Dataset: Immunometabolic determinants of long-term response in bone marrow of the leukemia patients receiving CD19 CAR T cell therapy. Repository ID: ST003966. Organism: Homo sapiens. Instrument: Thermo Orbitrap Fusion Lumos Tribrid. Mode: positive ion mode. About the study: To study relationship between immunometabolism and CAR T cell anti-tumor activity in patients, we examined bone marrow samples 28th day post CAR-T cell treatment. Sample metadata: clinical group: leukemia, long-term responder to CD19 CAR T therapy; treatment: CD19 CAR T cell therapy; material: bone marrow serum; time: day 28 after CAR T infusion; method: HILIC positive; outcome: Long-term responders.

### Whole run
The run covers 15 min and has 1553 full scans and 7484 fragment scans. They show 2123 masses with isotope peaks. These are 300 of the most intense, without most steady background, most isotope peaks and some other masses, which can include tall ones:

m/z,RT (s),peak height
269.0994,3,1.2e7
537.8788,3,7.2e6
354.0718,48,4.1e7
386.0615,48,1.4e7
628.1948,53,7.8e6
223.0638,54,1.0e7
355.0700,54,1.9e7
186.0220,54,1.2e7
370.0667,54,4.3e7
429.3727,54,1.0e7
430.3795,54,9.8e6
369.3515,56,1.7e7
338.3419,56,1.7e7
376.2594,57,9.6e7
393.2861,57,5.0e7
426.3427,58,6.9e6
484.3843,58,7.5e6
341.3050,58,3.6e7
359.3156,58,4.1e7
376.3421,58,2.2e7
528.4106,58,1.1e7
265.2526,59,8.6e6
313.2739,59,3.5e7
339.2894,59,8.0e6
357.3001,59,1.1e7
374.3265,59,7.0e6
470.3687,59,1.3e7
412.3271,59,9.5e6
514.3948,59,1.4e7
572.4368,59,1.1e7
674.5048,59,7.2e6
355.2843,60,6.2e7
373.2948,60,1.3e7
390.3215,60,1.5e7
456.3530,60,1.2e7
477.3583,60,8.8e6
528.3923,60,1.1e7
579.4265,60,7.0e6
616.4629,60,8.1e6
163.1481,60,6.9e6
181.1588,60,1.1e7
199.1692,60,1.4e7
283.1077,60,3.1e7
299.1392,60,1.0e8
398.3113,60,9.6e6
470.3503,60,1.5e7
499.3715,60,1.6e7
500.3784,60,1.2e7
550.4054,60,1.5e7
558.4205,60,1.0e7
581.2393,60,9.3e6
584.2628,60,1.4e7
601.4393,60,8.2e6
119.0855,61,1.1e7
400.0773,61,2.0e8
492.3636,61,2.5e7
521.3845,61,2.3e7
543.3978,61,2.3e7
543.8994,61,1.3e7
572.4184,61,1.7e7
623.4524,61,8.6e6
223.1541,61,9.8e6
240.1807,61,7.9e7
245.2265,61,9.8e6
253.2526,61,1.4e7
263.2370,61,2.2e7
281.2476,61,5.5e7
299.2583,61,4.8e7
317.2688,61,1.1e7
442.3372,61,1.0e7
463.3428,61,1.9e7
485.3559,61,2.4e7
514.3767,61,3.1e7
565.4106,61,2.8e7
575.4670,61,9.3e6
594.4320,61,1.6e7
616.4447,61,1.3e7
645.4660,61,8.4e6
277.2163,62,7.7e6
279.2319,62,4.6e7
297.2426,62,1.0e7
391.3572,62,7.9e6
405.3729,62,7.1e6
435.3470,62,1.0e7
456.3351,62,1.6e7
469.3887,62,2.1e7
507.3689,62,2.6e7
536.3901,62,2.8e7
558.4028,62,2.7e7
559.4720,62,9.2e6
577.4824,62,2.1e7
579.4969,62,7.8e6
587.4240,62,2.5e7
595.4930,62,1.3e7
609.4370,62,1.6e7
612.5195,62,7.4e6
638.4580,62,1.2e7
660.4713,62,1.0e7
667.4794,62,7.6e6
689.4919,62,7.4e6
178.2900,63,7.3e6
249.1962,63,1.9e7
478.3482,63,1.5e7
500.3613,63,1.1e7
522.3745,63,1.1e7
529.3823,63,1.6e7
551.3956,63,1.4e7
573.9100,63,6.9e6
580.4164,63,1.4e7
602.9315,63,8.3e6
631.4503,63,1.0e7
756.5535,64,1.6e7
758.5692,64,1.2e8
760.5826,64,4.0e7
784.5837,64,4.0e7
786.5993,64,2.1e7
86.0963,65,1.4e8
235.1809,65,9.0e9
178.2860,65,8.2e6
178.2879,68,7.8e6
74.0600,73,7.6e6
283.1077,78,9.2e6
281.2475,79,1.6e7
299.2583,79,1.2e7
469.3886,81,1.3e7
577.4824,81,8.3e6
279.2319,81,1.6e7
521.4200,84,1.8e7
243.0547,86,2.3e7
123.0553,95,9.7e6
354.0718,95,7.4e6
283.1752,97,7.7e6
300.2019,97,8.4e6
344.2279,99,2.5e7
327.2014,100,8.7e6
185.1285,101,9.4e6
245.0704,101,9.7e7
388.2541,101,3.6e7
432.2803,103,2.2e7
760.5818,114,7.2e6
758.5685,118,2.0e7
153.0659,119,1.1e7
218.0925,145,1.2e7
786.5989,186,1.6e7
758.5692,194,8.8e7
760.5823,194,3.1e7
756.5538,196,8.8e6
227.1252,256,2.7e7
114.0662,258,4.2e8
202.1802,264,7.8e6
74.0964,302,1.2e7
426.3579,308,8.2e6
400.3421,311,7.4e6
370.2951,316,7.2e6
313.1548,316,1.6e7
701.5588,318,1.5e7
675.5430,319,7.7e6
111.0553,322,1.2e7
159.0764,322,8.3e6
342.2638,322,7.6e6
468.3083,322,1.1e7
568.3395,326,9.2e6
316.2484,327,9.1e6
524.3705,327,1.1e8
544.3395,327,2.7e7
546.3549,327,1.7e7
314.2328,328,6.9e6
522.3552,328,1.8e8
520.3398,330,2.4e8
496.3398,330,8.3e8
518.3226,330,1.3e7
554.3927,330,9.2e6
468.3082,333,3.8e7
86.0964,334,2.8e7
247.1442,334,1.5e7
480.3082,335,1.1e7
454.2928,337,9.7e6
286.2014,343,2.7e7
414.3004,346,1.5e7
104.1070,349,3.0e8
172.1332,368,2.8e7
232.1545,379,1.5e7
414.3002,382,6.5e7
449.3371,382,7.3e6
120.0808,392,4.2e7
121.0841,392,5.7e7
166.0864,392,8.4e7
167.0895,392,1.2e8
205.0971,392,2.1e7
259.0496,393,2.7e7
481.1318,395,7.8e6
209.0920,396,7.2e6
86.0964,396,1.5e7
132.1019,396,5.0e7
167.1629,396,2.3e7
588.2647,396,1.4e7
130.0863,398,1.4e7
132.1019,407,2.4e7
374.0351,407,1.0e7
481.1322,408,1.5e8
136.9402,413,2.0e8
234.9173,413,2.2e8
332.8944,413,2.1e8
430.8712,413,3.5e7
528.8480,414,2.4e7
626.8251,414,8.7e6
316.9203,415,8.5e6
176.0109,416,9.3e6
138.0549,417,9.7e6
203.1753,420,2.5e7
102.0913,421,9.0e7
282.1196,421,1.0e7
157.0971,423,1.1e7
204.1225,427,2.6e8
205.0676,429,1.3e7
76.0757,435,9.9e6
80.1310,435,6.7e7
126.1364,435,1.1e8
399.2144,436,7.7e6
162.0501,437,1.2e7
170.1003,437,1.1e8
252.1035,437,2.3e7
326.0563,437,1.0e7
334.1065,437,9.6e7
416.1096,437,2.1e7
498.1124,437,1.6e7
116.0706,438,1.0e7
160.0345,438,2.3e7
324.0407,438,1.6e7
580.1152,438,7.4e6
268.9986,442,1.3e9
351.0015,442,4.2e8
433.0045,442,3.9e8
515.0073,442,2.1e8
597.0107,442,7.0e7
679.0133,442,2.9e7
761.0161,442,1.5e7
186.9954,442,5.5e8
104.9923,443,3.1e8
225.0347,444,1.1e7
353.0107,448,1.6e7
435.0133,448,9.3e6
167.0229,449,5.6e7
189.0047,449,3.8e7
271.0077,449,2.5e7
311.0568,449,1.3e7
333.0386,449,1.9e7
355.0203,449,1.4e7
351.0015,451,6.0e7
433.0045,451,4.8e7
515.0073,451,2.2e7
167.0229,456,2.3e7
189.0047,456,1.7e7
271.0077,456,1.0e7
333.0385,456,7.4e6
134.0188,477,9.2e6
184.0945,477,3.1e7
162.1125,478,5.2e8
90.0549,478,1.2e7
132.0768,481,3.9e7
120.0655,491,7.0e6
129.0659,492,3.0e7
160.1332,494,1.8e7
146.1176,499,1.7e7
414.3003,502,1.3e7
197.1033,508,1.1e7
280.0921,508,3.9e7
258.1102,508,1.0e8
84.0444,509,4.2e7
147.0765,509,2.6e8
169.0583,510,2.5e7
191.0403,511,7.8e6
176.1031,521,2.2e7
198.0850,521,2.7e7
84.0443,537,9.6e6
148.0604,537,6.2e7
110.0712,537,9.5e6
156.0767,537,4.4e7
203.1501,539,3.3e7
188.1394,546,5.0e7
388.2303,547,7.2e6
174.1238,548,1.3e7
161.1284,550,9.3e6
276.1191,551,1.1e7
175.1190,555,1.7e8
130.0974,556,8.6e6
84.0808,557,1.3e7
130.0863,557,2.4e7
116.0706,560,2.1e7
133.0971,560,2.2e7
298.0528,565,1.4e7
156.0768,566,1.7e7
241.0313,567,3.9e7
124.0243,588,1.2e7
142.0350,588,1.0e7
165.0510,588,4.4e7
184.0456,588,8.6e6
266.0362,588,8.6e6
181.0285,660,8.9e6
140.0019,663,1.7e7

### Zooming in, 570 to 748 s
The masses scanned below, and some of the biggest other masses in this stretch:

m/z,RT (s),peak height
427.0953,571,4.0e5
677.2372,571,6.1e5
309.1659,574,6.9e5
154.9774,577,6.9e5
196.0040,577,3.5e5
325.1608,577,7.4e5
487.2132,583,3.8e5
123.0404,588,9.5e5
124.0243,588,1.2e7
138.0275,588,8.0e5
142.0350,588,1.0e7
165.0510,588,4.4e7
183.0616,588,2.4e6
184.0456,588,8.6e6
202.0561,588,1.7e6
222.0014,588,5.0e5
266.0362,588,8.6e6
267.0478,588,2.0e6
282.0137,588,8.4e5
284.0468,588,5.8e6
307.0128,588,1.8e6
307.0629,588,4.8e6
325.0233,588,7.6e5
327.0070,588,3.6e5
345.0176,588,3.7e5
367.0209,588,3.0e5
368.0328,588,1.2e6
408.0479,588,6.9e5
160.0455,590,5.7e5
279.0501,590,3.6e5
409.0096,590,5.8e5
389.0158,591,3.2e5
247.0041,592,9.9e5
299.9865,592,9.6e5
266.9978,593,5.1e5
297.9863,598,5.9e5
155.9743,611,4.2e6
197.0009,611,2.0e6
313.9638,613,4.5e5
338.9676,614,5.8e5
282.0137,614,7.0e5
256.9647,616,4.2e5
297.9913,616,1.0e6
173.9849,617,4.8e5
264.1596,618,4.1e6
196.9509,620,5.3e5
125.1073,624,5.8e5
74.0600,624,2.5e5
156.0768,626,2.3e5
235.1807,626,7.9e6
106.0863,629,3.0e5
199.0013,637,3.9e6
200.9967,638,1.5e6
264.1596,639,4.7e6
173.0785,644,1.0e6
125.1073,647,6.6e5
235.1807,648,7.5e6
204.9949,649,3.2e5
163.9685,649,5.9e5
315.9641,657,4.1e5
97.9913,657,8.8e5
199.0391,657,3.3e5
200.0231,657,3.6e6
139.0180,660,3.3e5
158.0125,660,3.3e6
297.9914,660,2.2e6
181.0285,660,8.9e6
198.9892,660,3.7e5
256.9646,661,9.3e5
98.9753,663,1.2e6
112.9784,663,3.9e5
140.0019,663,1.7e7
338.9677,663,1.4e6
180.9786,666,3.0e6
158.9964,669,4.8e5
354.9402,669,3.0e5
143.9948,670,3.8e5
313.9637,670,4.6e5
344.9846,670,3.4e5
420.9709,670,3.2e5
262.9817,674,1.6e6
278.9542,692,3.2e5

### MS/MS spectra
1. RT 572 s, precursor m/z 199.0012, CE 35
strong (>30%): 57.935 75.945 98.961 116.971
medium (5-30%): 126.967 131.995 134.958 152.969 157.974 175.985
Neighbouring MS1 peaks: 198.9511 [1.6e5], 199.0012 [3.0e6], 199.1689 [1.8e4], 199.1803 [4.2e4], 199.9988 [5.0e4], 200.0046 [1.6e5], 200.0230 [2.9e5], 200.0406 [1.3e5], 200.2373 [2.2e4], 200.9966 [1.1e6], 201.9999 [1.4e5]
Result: Likely inorganic or metal-containing ion.

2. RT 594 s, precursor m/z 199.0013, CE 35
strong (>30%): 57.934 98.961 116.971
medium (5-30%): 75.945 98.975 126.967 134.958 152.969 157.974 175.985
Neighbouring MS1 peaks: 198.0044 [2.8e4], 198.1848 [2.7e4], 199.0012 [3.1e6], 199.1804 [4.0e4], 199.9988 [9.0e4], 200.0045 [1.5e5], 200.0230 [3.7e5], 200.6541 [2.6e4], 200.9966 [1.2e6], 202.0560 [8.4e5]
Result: Likely inorganic or metal-containing ion.

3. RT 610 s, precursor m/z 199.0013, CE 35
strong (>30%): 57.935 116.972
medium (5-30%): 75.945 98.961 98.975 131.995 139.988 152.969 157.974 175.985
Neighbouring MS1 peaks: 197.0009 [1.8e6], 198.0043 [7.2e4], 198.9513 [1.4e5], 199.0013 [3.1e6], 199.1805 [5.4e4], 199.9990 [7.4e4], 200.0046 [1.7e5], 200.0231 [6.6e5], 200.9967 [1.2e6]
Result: Likely inorganic or metal-containing ion.

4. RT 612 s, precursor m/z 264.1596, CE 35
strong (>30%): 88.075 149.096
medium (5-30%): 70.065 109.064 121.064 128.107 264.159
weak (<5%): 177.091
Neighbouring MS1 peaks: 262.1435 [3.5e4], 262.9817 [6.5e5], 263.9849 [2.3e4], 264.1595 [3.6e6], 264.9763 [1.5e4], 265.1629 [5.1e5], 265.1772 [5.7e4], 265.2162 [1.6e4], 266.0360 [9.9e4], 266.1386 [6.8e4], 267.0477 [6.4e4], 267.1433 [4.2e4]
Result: C15H22NO3+; most likely C15H21NO3 as [M+H]+. No structure assigned.
Candidates for C15H21NO3 [M+H]+, with the chance of each:
49% 1-(4-methoxyphenyl)-2-methyl-2-morpholin-4-ylpropan-1-one, COc1ccc(C(=O)C(C)(C)N2CCOCC2)cc1
26% 1-(3-methoxyphenyl)-2-methyl-2-morpholin-4-ylpropan-1-one, COc1cccc(C(=O)C(C)(C)N2CCOCC2)c1
25% other
Fragment ions:
264.159 C15H22NO3+ (precursor)
149.096 C10H13O+ (loss of C5H9NO2)
128.107 C7H14NO+ (loss of C8H8O2)
121.064 C8H9O+ (loss of C7H13NO2)
109.064 C7H9O+ (loss of C8H13NO2)
88.075 C4H10NO+ (loss of C11H12O2)
70.065 C4H8N+ (loss of C11H14O3)

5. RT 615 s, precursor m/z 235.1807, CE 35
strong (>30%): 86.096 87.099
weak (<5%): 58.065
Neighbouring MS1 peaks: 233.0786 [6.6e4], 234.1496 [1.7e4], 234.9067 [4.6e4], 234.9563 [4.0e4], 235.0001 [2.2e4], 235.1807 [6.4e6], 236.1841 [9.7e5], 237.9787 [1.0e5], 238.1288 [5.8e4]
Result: C14H23N2O+; most likely C14H22N2O as [M+H]+. No structure assigned.
Fragment ions:
86.096 C5H12N+ (loss of C9H11NO)
58.065 C3H8N+ (loss of C11H15NO)

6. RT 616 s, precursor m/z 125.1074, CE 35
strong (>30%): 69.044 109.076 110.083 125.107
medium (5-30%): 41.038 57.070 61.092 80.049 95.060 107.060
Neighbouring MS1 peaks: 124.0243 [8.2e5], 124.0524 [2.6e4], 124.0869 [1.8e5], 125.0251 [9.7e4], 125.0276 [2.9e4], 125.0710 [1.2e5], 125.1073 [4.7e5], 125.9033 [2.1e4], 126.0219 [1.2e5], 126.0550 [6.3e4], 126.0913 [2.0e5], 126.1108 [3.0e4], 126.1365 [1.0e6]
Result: Composition C7H13N2+; not identified further. Likely class: Azoles.
Fragment ions:
125.107 C7H13N2+ (precursor)
109.076 C6H9N2+ (loss of CH4)
95.060 C5H7N2+ (loss of C2H6)
80.049 C5H6N+ (loss of C2H7N)
69.044 C3H5N2+ (loss of C4H8)
57.070 C4H9+ (loss of C3H4N2)
41.038 C3H5+ (loss of C4H8N2)

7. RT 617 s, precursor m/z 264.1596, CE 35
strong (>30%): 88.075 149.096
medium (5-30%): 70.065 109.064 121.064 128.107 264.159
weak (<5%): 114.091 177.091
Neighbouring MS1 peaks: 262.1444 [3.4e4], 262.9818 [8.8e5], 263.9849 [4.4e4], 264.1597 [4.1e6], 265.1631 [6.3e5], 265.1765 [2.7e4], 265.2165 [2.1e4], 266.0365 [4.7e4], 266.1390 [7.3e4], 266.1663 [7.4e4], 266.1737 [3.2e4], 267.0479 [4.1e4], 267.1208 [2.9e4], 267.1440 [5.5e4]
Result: Composition C15H22NO3+; not identified further. Likely class: Organooxygen compounds.
Fragment ions:
264.159 C15H22NO3+ (precursor)
149.096 C10H13O+ (loss of C5H9NO2)
128.107 C7H14NO+ (loss of C8H8O2)
121.064 C8H9O+ (loss of C7H13NO2)
109.064 C7H9O+ (loss of C8H13NO2)
88.075 C4H10NO+ (loss of C11H12O2)
70.065 C4H8N+ (loss of C11H14O3)

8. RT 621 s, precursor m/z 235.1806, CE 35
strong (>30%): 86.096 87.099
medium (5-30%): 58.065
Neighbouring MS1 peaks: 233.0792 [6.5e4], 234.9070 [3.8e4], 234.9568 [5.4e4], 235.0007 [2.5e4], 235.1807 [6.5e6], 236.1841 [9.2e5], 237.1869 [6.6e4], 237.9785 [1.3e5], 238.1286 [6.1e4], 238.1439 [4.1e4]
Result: C14H23N2O+; most likely C14H22N2O as [M+H]+. No structure assigned.
Fragment ions:
86.096 C5H12N+ (loss of C9H11NO)
58.065 C3H8N+ (loss of C11H15NO)

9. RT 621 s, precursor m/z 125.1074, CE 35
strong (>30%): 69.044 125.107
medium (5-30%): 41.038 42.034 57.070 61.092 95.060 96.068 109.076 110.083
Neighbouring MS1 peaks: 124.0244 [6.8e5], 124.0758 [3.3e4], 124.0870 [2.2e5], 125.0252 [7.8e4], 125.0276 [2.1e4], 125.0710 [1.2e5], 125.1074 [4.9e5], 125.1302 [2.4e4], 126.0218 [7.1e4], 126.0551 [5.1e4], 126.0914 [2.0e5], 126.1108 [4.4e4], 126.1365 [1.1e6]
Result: Composition C7H13N2+; not identified further.
Fragment ions:
125.107 C7H13N2+ (precursor)
109.076 C6H9N2+ (loss of CH4)
95.060 C5H7N2+ (loss of C2H6)
69.044 C3H5N2+ (loss of C4H8)
57.070 C4H9+ (loss of C3H4N2)
42.034 C2H4N+ (loss of C5H9N)
41.038 C3H5+ (loss of C4H8N2)

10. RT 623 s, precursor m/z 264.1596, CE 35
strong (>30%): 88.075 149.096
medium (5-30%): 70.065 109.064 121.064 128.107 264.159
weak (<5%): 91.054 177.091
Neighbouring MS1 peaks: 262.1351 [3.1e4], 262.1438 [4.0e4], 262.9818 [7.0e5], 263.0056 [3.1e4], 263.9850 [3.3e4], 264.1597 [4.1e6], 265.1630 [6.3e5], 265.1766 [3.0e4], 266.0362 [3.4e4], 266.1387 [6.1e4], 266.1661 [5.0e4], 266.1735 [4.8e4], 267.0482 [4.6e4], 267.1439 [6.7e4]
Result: C15H22NO3+; most likely C15H21NO3 as [M+H]+. No structure assigned.
Candidates for C15H21NO3 [M+H]+, with the chance of each:
49% 1-(4-methoxyphenyl)-2-methyl-2-morpholin-4-ylpropan-1-one, COc1ccc(C(=O)C(C)(C)N2CCOCC2)cc1
26% 1-(3-methoxyphenyl)-2-methyl-2-morpholin-4-ylpropan-1-one, COc1cccc(C(=O)C(C)(C)N2CCOCC2)c1
25% other
Fragment ions:
264.159 C15H22NO3+ (precursor)
149.096 C10H13O+ (loss of C5H9NO2)
128.107 C7H14NO+ (loss of C8H8O2)
121.064 C8H9O+ (loss of C7H13NO2)
109.064 C7H9O+ (loss of C8H13NO2)
88.075 C4H10NO+ (loss of C11H12O2)
70.065 C4H8N+ (loss of C11H14O3)

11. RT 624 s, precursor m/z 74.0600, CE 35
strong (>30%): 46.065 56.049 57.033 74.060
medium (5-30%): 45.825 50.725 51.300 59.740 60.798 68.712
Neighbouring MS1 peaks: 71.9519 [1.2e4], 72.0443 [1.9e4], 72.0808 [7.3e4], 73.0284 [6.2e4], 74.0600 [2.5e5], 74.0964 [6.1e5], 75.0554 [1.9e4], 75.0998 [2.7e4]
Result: C3H8NO+; most likely C3H7NO as [M+H]+. No structure assigned. The spectrum may be mixed.
Candidates for C3H7NO [M+H]+, with the chance of each:
22% Aminoacetone, CC(=O)CN
9% Propanamide, CCC(N)=O
3% 2-aminoprop-2-en-1-ol, C=C(N)CO
66% other
Fragment ions:
74.060 C3H8NO+ (precursor)
57.033 C3H5O+ (loss of NH3)
56.049 C3H6N+ (loss of H2O)
46.065 C2H8N+ (loss of CO)

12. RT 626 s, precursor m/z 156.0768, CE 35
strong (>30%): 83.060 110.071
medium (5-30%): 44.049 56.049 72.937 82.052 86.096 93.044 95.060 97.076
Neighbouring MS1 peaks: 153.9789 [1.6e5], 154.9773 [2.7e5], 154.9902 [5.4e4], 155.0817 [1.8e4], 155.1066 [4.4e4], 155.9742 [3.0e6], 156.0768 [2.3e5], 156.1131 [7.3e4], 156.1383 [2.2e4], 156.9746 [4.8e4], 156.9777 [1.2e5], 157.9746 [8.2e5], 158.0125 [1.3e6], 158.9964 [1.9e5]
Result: Formula C6H9N3O2, ion [M+H]+. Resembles histidine (NC(Cc1cnc[nH]1)C(=O)O) but not peak for peak; possibly an isomer.
Fragment ions:
110.071 C5H8N3+ (loss of CH2O2)
95.060 C5H7N2+ (loss of CH3NO2)
93.044 C5H5N2+ (loss of CH5NO2)
83.060 C4H7N2+ (loss of C2H3NO2)
56.049 C3H6N+ (loss of C3H4N2O2)

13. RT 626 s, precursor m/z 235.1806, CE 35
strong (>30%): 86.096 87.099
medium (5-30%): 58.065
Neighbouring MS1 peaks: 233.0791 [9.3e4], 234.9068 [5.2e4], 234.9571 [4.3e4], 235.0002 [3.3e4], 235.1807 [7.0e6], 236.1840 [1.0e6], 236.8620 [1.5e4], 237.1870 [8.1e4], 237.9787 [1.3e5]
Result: C14H23N2O+; most likely C14H22N2O as [M+H]+. No structure assigned.
Fragment ions:
86.096 C5H12N+ (loss of C9H11NO)
58.065 C3H8N+ (loss of C11H15NO)

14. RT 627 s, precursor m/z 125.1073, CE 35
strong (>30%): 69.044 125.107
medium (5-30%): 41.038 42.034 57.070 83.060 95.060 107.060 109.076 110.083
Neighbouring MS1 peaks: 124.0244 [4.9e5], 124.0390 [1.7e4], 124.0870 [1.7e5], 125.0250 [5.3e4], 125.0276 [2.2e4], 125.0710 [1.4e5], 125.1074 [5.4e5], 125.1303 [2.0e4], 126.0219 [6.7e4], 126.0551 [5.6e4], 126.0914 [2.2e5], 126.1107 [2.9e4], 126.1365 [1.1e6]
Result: Composition C7H13N2+; not identified further.
Fragment ions:
125.107 C7H13N2+ (precursor)
109.076 C6H9N2+ (loss of CH4)
95.060 C5H7N2+ (loss of C2H6)
83.060 C4H7N2+ (loss of C3H6)
69.044 C3H5N2+ (loss of C4H8)
57.070 C4H9+ (loss of C3H4N2)
42.034 C2H4N+ (loss of C5H9N)
41.038 C3H5+ (loss of C4H8N2)

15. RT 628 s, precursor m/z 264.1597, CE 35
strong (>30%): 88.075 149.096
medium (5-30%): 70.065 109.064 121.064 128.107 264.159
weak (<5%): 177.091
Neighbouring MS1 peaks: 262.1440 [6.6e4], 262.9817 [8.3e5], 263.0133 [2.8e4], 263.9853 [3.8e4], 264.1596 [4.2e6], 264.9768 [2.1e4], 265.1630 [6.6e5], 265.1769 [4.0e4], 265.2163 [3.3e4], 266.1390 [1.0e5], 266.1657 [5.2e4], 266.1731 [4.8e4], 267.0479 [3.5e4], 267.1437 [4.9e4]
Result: C15H22NO3+; most likely C15H21NO3 as [M+H]+. No structure assigned.
Candidates for C15H21NO3 [M+H]+, with the chance of each:
49% 1-(4-methoxyphenyl)-2-methyl-2-morpholin-4-ylpropan-1-one, COc1ccc(C(=O)C(C)(C)N2CCOCC2)cc1
26% 1-(3-methoxyphenyl)-2-methyl-2-morpholin-4-ylpropan-1-one, COc1cccc(C(=O)C(C)(C)N2CCOCC2)c1
25% other
Fragment ions:
264.159 C15H22NO3+ (precursor)
149.096 C10H13O+ (loss of C5H9NO2)
128.107 C7H14NO+ (loss of C8H8O2)
121.064 C8H9O+ (loss of C7H13NO2)
109.064 C7H9O+ (loss of C8H13NO2)
88.075 C4H10NO+ (loss of C11H12O2)
70.065 C4H8N+ (loss of C11H14O3)

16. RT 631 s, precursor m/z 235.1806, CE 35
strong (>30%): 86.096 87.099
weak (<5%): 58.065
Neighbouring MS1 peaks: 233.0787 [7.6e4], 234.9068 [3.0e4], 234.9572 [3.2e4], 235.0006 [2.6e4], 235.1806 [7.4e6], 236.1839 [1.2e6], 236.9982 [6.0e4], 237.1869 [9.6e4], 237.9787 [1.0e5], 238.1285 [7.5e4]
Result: C14H23N2O+; most likely C14H22N2O as [M+H]+. No structure assigned.
Fragment ions:
86.096 C5H12N+ (loss of C9H11NO)
58.065 C3H8N+ (loss of C11H15NO)

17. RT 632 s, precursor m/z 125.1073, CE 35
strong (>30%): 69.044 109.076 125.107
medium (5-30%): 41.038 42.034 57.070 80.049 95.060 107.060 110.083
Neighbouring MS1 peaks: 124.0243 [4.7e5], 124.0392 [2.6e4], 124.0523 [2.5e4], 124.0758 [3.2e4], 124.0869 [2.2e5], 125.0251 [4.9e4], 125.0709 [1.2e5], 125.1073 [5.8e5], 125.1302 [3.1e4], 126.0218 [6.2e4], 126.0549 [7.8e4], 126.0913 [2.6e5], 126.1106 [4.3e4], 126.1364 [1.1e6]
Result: Composition C7H13N2+; not identified further. Likely class: Azoles.
Fragment ions:
125.107 C7H13N2+ (precursor)
109.076 C6H9N2+ (loss of CH4)
95.060 C5H7N2+ (loss of C2H6)
80.049 C5H6N+ (loss of C2H7N)
69.044 C3H5N2+ (loss of C4H8)
57.070 C4H9+ (loss of C3H4N2)
42.034 C2H4N+ (loss of C5H9N)
41.038 C3H5+ (loss of C4H8N2)

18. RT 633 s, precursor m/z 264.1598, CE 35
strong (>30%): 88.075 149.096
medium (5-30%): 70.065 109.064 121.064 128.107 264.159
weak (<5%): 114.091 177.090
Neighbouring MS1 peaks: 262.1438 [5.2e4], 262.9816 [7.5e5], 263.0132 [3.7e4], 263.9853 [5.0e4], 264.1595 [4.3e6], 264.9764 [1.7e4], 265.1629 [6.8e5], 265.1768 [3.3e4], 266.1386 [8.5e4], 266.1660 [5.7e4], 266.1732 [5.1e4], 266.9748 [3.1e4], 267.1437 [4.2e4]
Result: C15H22NO3+; most likely C15H21NO3 as [M+H]+. No structure assigned.
Candidates for C15H21NO3 [M+H]+, with the chance of each:
49% 1-(4-methoxyphenyl)-2-methyl-2-morpholin-4-ylpropan-1-one, COc1ccc(C(=O)C(C)(C)N2CCOCC2)cc1
26% 1-(3-methoxyphenyl)-2-methyl-2-morpholin-4-ylpropan-1-one, COc1cccc(C(=O)C(C)(C)N2CCOCC2)c1
25% other
Fragment ions:
264.159 C15H22NO3+ (precursor)
149.096 C10H13O+ (loss of C5H9NO2)
128.107 C7H14NO+ (loss of C8H8O2)
121.064 C8H9O+ (loss of C7H13NO2)
109.064 C7H9O+ (loss of C8H13NO2)
88.075 C4H10NO+ (loss of C11H12O2)
70.065 C4H8N+ (loss of C11H14O3)

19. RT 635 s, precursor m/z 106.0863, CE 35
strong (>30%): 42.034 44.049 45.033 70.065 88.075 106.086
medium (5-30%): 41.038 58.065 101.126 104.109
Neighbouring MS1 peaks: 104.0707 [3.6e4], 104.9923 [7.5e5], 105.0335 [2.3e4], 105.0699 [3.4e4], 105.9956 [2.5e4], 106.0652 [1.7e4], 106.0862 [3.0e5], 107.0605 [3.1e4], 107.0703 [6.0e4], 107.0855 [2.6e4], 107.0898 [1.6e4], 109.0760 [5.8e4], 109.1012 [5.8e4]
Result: Neutral formula C4H11NO2 ([M+H]+); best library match Diethanolamine, SMILES OCCNCCO.
Fragment ions:
106.086 C4H12NO2+ (precursor)
88.075 C4H10NO+ (loss of H2O)
70.065 C4H8N+ (loss of 2 H2O)
45.033 C2H5O+ (loss of C2H7NO)
44.049 C2H6N+ (loss of C2H6O2)
42.034 C2H4N+
41.038 C3H5+

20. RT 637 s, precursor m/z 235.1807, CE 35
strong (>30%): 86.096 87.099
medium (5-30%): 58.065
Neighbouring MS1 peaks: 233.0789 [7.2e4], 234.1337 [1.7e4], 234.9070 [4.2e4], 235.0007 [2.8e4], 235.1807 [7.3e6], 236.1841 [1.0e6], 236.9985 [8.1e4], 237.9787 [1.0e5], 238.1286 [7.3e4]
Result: C14H23N2O+; most likely C14H22N2O as [M+H]+. No structure assigned. Likely class: Benzene and substituted derivatives.
Fragment ions:
86.096 C5H12N+ (loss of C9H11NO)
58.065 C3H8N+ (loss of C11H15NO)

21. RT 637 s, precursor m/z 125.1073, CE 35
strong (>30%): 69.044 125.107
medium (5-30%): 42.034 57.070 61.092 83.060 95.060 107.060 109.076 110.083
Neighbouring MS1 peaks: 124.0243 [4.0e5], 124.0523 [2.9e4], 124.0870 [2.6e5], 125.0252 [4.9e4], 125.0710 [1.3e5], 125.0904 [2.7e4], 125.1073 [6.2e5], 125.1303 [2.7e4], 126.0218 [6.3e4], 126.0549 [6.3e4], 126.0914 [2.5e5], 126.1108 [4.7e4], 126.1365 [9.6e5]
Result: Composition C7H13N2+; not identified further. Likely class: Azoles.
Fragment ions:
125.107 C7H13N2+ (precursor)
109.076 C6H9N2+ (loss of CH4)
95.060 C5H7N2+ (loss of C2H6)
83.060 C4H7N2+ (loss of C3H6)
69.044 C3H5N2+ (loss of C4H8)
57.070 C4H9+ (loss of C3H4N2)
42.034 C2H4N+ (loss of C5H9N)

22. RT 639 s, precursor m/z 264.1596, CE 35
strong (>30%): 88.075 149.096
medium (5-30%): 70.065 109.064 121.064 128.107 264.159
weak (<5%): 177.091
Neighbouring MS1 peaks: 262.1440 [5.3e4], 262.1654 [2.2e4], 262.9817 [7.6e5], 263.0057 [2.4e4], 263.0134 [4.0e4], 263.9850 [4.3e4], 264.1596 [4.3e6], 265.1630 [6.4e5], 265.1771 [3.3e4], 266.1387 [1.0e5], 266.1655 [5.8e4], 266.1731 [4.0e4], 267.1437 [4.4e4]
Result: Composition C15H22NO3+; not identified further. Likely class: Organooxygen compounds.
Fragment ions:
264.159 C15H22NO3+ (precursor)
149.096 C10H13O+ (loss of C5H9NO2)
128.107 C7H14NO+ (loss of C8H8O2)
121.064 C8H9O+ (loss of C7H13NO2)
109.064 C7H9O+ (loss of C8H13NO2)
88.075 C4H10NO+ (loss of C11H12O2)
70.065 C4H8N+ (loss of C11H14O3)

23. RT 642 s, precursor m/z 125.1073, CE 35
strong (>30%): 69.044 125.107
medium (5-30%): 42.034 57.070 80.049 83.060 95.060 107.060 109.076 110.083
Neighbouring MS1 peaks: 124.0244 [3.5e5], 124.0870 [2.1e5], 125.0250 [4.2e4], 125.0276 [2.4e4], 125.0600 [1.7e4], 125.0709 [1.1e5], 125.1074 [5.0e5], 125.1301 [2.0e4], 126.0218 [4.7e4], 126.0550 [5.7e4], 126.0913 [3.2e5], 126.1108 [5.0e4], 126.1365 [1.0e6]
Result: Composition C7H13N2+; not identified further. Likely class: Azoles.
Fragment ions:
125.107 C7H13N2+ (precursor)
109.076 C6H9N2+ (loss of CH4)
95.060 C5H7N2+ (loss of C2H6)
83.060 C4H7N2+ (loss of C3H6)
80.049 C5H6N+ (loss of C2H7N)
69.044 C3H5N2+ (loss of C4H8)
57.070 C4H9+ (loss of C3H4N2)
42.034 C2H4N+ (loss of C5H9N)

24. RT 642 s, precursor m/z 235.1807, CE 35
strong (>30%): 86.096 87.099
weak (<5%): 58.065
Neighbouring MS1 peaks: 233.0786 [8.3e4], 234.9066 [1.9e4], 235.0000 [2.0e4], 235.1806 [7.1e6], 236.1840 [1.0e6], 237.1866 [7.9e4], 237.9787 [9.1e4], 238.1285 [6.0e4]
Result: C14H23N2O+; most likely C14H22N2O as [M+H]+. No structure assigned.
Fragment ions:
86.096 C5H12N+ (loss of C9H11NO)
58.065 C3H8N+ (loss of C11H15NO)

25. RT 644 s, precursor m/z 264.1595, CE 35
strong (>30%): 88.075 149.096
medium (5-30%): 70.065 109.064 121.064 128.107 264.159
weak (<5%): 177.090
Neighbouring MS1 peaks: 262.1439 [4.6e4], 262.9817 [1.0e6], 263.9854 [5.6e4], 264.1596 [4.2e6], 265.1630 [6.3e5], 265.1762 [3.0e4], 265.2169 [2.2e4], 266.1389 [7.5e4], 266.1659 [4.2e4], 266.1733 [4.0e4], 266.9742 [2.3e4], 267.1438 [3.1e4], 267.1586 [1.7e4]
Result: C15H22NO3+; most likely C15H21NO3 as [M+H]+. No structure assigned.
Candidates for C15H21NO3 [M+H]+, with the chance of each:
49% 1-(4-methoxyphenyl)-2-methyl-2-morpholin-4-ylpropan-1-one, COc1ccc(C(=O)C(C)(C)N2CCOCC2)cc1
26% 1-(3-methoxyphenyl)-2-methyl-2-morpholin-4-ylpropan-1-one, COc1cccc(C(=O)C(C)(C)N2CCOCC2)c1
25% other
Fragment ions:
264.159 C15H22NO3+ (precursor)
149.096 C10H13O+ (loss of C5H9NO2)
128.107 C7H14NO+ (loss of C8H8O2)
121.064 C8H9O+ (loss of C7H13NO2)
109.064 C7H9O+ (loss of C8H13NO2)
88.075 C4H10NO+ (loss of C11H12O2)
70.065 C4H8N+ (loss of C11H14O3)

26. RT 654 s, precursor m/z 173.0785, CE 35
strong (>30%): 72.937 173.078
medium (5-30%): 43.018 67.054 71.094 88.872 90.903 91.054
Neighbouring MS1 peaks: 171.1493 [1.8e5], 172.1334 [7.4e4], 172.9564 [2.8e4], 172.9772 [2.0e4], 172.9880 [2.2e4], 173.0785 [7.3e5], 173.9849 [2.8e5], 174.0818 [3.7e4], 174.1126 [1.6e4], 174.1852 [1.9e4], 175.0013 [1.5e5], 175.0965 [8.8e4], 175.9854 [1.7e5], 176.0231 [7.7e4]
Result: Composition C6H14NaO4+; not identified further. Another ion of the same compound would help confirm this.

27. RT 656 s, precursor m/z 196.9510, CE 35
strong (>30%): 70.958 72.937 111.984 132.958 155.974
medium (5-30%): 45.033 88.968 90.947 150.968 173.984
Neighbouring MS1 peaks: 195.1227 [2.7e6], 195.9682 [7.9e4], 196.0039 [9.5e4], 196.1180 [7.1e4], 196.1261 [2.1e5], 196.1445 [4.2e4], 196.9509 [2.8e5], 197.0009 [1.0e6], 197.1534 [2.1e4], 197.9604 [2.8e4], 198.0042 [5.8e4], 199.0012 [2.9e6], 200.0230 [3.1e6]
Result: Likely inorganic or metal-containing ion. The spectrum may be mixed.

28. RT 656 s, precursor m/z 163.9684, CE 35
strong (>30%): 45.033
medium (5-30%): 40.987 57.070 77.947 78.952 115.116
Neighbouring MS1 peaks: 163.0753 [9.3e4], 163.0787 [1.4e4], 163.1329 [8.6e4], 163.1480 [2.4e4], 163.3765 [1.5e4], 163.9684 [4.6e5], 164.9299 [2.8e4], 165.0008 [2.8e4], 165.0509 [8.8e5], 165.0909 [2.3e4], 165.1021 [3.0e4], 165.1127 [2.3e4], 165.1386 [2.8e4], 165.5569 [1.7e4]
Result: Unassigned.

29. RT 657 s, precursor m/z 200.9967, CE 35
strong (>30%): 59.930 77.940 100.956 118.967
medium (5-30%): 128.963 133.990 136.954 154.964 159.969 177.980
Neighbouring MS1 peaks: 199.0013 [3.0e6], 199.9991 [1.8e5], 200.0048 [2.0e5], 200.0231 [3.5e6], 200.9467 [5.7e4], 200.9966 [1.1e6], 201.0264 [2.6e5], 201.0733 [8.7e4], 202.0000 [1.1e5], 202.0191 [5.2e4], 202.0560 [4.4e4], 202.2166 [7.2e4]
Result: Likely inorganic or metal-containing ion.

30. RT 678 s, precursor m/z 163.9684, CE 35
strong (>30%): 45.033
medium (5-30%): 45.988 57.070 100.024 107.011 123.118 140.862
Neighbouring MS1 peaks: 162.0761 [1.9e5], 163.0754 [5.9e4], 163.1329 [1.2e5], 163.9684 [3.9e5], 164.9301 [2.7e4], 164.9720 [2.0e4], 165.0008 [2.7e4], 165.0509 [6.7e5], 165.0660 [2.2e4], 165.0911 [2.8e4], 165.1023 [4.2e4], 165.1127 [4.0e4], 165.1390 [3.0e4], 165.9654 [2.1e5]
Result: Not annotated.

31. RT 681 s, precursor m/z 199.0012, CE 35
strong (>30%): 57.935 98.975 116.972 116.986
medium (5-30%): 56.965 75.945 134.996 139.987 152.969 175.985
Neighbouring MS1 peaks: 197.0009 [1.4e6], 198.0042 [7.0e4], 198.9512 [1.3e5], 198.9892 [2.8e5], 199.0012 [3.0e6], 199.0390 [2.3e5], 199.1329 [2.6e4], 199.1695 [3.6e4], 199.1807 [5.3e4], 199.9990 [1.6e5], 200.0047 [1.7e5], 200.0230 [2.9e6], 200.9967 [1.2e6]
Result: Likely inorganic or metal-containing ion.

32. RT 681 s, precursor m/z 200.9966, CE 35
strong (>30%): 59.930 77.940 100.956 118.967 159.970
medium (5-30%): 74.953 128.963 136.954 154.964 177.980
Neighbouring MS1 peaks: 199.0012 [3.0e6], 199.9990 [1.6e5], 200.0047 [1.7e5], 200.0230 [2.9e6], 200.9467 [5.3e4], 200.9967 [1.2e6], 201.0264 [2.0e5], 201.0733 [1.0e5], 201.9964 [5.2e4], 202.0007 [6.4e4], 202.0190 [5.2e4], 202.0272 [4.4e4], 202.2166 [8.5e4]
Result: Likely inorganic or metal-containing ion.

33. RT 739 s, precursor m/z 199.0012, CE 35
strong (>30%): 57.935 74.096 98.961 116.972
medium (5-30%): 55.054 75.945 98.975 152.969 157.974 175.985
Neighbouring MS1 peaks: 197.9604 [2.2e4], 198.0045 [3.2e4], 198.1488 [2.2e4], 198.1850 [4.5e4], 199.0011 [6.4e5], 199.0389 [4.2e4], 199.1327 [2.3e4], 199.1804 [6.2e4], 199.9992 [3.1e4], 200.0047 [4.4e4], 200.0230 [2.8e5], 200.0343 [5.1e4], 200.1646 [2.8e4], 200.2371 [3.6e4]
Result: Likely inorganic or metal-containing ion.

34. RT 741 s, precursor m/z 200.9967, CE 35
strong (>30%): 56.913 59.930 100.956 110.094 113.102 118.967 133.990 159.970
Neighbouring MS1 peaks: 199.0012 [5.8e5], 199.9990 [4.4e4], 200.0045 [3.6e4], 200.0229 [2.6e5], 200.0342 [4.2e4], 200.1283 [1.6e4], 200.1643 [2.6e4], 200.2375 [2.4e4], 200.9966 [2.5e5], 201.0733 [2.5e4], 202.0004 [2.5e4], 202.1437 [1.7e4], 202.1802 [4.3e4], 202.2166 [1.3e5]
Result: Likely inorganic or metal-containing ion.

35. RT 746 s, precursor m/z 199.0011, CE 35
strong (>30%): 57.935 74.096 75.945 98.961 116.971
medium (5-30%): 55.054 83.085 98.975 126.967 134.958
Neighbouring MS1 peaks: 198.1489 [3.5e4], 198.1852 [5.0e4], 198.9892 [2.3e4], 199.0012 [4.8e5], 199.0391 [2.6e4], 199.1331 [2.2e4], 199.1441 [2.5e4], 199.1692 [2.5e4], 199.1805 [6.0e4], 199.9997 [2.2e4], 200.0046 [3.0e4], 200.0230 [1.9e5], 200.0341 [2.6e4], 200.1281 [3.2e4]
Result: Likely inorganic or metal-containing ion.

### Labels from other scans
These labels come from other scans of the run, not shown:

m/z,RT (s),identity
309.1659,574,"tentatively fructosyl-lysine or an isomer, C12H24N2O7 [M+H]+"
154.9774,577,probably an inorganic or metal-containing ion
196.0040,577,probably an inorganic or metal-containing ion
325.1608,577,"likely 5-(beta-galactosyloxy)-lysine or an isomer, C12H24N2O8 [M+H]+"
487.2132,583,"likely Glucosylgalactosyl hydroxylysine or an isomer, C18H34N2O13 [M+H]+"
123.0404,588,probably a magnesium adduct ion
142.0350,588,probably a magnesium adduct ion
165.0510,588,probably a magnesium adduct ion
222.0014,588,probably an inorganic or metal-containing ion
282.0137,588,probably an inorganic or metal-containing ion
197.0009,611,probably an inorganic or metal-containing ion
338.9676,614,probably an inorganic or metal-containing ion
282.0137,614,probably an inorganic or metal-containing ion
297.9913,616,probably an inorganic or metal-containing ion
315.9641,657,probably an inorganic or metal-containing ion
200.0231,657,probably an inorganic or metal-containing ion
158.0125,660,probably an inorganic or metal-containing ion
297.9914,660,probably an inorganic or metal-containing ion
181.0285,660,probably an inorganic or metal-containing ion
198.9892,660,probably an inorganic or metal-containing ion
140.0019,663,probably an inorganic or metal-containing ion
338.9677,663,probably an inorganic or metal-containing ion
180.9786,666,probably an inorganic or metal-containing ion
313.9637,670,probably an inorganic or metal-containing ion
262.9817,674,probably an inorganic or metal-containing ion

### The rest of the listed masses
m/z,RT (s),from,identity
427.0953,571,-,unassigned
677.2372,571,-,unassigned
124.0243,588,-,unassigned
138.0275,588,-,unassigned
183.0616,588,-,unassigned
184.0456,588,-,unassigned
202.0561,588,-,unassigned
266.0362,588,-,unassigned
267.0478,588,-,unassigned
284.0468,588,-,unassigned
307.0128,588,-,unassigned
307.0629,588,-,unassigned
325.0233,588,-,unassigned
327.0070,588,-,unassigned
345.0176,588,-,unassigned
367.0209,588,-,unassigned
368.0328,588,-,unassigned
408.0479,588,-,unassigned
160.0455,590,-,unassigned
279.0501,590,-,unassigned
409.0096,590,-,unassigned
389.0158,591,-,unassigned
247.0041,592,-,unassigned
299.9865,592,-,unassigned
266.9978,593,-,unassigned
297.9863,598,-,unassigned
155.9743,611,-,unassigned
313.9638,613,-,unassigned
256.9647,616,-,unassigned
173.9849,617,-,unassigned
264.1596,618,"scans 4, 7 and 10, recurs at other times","probably C15H21NO3 [M+H]+ (perhaps background, or a peak's tail)"
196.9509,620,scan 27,probably an inorganic or metal-containing ion
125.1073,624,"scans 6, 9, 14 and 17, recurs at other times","C7H13N2+ (perhaps background, or a peak's tail)"
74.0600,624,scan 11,probably C3H7NO [M+H]+ (the spectrum may be mixed)
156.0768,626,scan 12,"tentatively histidine or an isomer, C6H9N3O2 [M+H]+"
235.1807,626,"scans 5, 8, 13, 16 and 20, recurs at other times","probably C14H22N2O [M+H]+ (perhaps background, or a peak's tail)"
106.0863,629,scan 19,"putatively Diethanolamine, C4H11NO2 [M+H]+, usually a lab contaminant"
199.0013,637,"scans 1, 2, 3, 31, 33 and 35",probably an inorganic or metal-containing ion
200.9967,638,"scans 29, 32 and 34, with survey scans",probably an isotope peak of 199.0013
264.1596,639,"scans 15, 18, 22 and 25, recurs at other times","probably C15H21NO3 [M+H]+ (perhaps background, or a peak's tail)"
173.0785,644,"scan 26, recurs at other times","probably C6H14NaO4+ (perhaps background, or a peak's tail)"
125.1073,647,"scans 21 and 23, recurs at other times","C7H13N2+ (perhaps background, or a peak's tail)"
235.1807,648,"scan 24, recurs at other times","probably C14H22N2O [M+H]+ (perhaps background, or a peak's tail)"
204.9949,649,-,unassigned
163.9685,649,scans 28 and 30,unassigned
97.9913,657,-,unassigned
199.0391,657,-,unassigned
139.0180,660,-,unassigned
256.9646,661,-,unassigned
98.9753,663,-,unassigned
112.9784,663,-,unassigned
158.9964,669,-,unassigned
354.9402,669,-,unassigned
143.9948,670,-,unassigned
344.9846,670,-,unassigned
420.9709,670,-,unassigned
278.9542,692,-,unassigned